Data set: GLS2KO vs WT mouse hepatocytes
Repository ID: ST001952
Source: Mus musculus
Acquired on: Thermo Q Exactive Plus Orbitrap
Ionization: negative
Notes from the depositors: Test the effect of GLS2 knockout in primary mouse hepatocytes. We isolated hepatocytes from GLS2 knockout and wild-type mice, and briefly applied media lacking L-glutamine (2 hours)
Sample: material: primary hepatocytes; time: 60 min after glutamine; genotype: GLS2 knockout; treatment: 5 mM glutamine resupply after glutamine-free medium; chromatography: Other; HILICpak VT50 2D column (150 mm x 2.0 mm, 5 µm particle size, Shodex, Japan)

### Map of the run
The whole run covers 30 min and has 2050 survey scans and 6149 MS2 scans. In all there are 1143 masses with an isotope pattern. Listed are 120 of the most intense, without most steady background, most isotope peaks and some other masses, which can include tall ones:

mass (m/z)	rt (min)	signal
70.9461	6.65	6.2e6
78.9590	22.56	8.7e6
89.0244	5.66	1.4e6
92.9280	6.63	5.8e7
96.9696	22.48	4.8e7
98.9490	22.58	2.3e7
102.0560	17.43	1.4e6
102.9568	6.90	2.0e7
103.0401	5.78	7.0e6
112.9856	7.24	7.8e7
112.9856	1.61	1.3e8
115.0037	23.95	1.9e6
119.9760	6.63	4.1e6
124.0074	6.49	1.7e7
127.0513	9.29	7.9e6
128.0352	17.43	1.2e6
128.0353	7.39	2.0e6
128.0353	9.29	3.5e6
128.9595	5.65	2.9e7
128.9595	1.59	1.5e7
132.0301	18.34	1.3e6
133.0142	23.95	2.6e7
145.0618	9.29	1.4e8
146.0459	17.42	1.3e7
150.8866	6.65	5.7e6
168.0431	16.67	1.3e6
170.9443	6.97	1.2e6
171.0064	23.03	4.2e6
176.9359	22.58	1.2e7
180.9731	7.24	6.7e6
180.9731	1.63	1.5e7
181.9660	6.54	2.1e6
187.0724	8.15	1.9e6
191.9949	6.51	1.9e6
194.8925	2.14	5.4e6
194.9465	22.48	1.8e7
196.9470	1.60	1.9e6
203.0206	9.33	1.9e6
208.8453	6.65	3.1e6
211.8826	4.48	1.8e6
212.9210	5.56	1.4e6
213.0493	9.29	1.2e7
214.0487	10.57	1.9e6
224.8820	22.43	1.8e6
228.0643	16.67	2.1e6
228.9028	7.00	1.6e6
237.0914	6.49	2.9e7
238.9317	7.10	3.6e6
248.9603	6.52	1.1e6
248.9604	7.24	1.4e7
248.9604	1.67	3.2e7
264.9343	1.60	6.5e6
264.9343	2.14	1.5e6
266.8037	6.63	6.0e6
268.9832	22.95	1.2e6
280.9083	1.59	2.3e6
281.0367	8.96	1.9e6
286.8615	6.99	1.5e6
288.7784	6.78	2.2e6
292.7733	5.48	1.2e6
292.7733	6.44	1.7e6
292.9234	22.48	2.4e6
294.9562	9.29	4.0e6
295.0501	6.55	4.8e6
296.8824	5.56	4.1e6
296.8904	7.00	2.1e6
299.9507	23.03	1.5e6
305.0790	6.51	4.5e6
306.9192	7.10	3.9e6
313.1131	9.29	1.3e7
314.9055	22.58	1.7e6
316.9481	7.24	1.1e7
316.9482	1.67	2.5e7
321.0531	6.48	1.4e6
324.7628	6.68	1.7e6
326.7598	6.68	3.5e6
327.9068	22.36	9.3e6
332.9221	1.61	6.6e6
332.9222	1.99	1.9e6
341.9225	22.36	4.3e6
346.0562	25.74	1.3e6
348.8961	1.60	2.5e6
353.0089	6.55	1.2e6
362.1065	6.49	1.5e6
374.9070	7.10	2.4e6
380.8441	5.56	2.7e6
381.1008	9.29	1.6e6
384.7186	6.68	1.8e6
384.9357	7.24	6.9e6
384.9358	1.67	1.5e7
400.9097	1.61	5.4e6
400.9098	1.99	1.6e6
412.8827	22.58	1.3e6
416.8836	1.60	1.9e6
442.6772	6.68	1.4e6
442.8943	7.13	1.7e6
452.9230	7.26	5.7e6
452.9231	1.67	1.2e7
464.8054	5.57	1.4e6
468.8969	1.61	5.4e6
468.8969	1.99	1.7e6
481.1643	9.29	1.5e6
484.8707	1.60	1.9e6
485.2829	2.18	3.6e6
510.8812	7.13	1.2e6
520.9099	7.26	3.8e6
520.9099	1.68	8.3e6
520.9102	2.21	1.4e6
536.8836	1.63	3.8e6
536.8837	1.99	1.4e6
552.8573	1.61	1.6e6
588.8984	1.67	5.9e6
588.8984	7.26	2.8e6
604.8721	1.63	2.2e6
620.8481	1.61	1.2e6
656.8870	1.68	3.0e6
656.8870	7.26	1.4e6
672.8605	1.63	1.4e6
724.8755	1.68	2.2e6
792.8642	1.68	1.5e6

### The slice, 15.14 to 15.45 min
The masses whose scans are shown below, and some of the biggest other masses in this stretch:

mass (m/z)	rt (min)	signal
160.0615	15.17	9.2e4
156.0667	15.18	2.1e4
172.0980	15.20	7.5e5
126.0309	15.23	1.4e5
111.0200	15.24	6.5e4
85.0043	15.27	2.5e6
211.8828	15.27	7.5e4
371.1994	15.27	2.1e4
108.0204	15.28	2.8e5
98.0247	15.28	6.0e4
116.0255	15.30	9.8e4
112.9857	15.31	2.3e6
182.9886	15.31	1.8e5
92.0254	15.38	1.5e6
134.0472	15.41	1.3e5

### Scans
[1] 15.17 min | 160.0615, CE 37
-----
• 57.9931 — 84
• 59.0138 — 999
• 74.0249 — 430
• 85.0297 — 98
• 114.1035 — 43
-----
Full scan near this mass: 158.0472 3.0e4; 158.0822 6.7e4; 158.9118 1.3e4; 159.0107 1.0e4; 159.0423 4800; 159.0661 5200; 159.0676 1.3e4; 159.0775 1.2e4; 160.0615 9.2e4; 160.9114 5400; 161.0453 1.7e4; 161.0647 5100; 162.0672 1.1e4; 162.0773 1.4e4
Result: Composition C6H10NO4-; not identified further.
Fragment ions:
  57.9931 CNO2-
  59.0138 C2H3O2-
  74.0249 C2H4NO2-
  85.0297 C4H5O2-

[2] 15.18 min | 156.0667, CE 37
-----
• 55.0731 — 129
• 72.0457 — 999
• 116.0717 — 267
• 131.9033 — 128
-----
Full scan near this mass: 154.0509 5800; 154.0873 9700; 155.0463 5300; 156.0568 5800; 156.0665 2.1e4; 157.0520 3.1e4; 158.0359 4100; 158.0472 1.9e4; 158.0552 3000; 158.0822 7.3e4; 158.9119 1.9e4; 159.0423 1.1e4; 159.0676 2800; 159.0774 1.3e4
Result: Likely formula C7H11NO3 ([M-H]-, ion C7H10NO3-).
Fragment ions:
  72.0457 C3H6NO-

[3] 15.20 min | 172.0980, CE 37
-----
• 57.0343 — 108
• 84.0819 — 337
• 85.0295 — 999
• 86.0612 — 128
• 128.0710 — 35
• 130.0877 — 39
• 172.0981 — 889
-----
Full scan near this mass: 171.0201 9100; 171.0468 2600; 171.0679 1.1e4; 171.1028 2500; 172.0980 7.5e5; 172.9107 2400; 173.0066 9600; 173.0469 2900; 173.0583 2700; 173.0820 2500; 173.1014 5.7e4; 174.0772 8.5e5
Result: Likely formula C8H15NO3 ([M-H]-, ion C8H14NO3-).
Structure candidates for C8H15NO3 [M-H]-, most likely first:
  CC(C)(C(=O)O)N1CCOCC1 0.33
  something else 0.67
Fragment ions:
  57.0343 C3H5O-
  84.0819 C5H10N-
  85.0295 C4H5O2-
  86.0612 C4H8NO-
  172.0981 C8H14NO3- precursor

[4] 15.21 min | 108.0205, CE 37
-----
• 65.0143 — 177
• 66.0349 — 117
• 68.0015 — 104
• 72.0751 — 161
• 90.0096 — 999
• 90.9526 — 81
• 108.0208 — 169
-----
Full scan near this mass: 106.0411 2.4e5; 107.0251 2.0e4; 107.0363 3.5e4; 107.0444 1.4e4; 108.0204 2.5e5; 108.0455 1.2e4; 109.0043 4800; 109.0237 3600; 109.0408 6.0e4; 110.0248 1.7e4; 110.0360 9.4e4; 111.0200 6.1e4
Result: Likely formula C4H3N3O ([M-H]-, ion C4H2N3O-).
Structure candidates for C4H3N3O [M-H]-, most likely first:
  2-[amino(hydroxy)methylidene]propanedinitrile, N#CC(C#N)=C(N)O 0.20
  N#CCC(C#N)=NO (in silico) 0.11
  2-[(hydroxyamino)methylidene]propanedinitrile, N#CC(C#N)=CNO 0.07
  something else 0.62
Fragment ions:
  65.0143 C3HN2-
  68.0015 C2N2O-•
  90.0096 C4N3-
  108.0208 C4H2N3O- precursor

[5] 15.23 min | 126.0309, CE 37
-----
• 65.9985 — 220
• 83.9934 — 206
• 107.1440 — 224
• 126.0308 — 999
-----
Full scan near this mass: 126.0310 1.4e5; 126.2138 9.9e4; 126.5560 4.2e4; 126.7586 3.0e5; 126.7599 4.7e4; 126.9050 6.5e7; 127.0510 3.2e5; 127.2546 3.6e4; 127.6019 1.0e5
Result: Likely formula C4H5N3O2 ([M-H]-, ion C4H4N3O2-). The spectrum may be mixed.

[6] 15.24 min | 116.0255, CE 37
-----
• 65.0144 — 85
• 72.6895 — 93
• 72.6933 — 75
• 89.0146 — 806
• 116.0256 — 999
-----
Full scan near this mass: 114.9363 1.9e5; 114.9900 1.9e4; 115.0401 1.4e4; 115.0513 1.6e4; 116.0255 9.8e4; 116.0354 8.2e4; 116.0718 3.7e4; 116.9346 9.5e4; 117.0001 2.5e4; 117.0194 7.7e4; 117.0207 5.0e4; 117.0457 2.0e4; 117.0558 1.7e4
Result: Likely formula C6H3N3 ([M-H]-, ion C6H2N3-). The spectrum may be mixed.
Structure candidates for C6H3N3 [M-H]-, most likely first:
  prop-1-ene-1,1,3-tricarbonitrile, N#CCC=C(C#N)C#N 0.06
  1H-pyrrole-3,4-dicarbonitrile, N#Cc1c[nH]cc1C#N 0.03
  1H-pyrrole-2,3-dicarbonitrile, N#Cc1cc[nH]c1C#N 0.03
  something else 0.88

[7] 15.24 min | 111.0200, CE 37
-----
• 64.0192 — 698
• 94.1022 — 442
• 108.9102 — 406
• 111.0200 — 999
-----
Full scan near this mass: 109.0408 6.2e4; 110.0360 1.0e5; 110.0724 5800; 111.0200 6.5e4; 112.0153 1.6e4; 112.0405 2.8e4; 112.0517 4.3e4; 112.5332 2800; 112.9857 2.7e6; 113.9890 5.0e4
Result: Composition C4H3N2O2-; not identified further.

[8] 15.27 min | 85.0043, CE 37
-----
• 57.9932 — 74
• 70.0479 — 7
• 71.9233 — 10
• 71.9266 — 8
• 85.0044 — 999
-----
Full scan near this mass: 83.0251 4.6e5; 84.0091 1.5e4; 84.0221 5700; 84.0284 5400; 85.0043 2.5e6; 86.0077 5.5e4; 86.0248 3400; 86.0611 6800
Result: Likely formula C2H2N2O2 ([M-H]-, ion C2HN2O2-).
Fragment ions:
  57.9932 CNO2-
  85.0044 C2HN2O2- precursor

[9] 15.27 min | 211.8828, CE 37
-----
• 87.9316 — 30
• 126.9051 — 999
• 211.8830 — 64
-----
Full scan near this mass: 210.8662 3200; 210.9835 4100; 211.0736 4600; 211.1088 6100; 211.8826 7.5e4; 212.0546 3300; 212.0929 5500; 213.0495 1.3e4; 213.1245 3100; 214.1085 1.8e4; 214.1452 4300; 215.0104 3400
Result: Reads as inorganic or metal-containing ion.

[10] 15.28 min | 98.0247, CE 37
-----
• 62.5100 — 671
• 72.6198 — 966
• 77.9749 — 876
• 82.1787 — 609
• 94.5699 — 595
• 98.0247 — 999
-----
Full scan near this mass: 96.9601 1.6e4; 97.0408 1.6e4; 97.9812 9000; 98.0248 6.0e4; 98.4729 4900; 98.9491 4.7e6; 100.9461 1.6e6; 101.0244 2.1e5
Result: Tentative composition C4H4NO2-. Possibly formed in the source. Some main peaks are unassigned, so the spectrum may be mixed.

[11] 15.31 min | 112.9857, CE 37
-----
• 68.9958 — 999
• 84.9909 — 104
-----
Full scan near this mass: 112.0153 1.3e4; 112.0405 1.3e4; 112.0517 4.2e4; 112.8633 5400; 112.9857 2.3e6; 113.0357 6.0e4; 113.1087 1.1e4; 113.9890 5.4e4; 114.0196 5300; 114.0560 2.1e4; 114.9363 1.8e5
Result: Tentative composition C2F3O2-. Possibly formed in the source.
Fragment ions:
  68.9958 CF3-
  84.9909 CF3O-

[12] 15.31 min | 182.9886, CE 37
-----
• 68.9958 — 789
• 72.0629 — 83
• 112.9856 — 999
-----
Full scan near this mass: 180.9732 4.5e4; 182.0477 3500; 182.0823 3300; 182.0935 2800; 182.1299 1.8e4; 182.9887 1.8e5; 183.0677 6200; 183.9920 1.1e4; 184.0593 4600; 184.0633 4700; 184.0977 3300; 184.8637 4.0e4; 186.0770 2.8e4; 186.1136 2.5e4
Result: Composition C3HF6O2-; not identified further.
Fragment ions:
  68.9958 CF3-
  112.9856 C2F3O2-

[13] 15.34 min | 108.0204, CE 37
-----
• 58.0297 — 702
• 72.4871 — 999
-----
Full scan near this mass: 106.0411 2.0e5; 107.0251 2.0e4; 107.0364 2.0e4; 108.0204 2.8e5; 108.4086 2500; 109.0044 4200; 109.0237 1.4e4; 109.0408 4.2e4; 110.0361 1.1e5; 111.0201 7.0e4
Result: Composition C4H2N3O-; not identified further. A better scan would help confirm this. Some main peaks are unassigned, so the spectrum may be mixed.

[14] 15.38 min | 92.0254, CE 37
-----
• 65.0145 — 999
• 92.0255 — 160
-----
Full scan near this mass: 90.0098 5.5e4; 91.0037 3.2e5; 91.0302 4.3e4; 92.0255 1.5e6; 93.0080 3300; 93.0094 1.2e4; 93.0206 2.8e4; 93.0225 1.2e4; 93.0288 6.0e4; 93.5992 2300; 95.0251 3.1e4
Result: Likely formula C4H3N3 ([M-H]-, ion C4H2N3-). Likely class: Organonitrogen compounds.
Structure candidates for C4H3N3 [M-H]-, most likely first:
  2-(aminomethylidene)propanedinitrile, N#CC(C#N)=CN 0.29
  2-aminobut-2-enedinitrile, N#CC=C(N)C#N 0.05
  1H-pyrazole-4-carbonitrile, N#Cc1cn[nH]c1 0.04
  something else 0.62
Fragment ions:
  65.0145 C3HN2-
  92.0255 C4H2N3- precursor

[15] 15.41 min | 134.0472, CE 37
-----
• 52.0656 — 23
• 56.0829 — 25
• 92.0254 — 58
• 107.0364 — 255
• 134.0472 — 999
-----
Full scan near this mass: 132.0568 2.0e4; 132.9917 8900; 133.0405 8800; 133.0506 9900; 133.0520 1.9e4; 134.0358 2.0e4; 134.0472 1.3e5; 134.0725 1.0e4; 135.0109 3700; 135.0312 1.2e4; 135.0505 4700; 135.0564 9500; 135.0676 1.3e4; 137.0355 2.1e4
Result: Composition C5H4N5-; not identified further.
Fragment ions:
  92.0254 C4H2N3-
  107.0364 C4H3N4-
  134.0472 C5H4N5- precursor

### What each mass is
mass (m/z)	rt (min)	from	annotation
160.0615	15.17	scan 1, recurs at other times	C6H10NO4- (perhaps background, or a peak's tail)
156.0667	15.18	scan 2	probably C7H11NO3 [M-H]-
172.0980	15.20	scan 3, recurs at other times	probably C8H15NO3 [M-H]- (perhaps background, or a peak's tail)
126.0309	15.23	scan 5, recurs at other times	probably C4H5N3O2 [M-H]- (the spectrum may be mixed) (perhaps background, or a peak's tail)
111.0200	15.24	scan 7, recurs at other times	probably C4H3N2O2- (perhaps background, or a peak's tail)
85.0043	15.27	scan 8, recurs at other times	probably C2H2N2O2 [M-H]- (perhaps background, or a peak's tail)
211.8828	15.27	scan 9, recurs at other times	probably an inorganic or metal-containing ion (perhaps background, or a peak's tail)
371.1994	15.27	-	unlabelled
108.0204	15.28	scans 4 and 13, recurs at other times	probably C4H3N3O [M-H]- (perhaps background, or a peak's tail)
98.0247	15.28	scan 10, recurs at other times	tentatively C4H4NO2- (the spectrum may be mixed) (perhaps background, or a peak's tail)
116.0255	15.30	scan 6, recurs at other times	probably C6H3N3 [M-H]- (the spectrum may be mixed) (perhaps background, or a peak's tail)
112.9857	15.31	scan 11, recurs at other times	tentatively C2F3O2- (perhaps background, or a peak's tail)
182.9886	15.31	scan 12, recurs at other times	C3HF6O2- (perhaps background, or a peak's tail)
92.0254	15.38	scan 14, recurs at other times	probably C4H3N3 [M-H]- (perhaps background, or a peak's tail)
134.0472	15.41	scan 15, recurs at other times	C5H4N5- (perhaps background, or a peak's tail)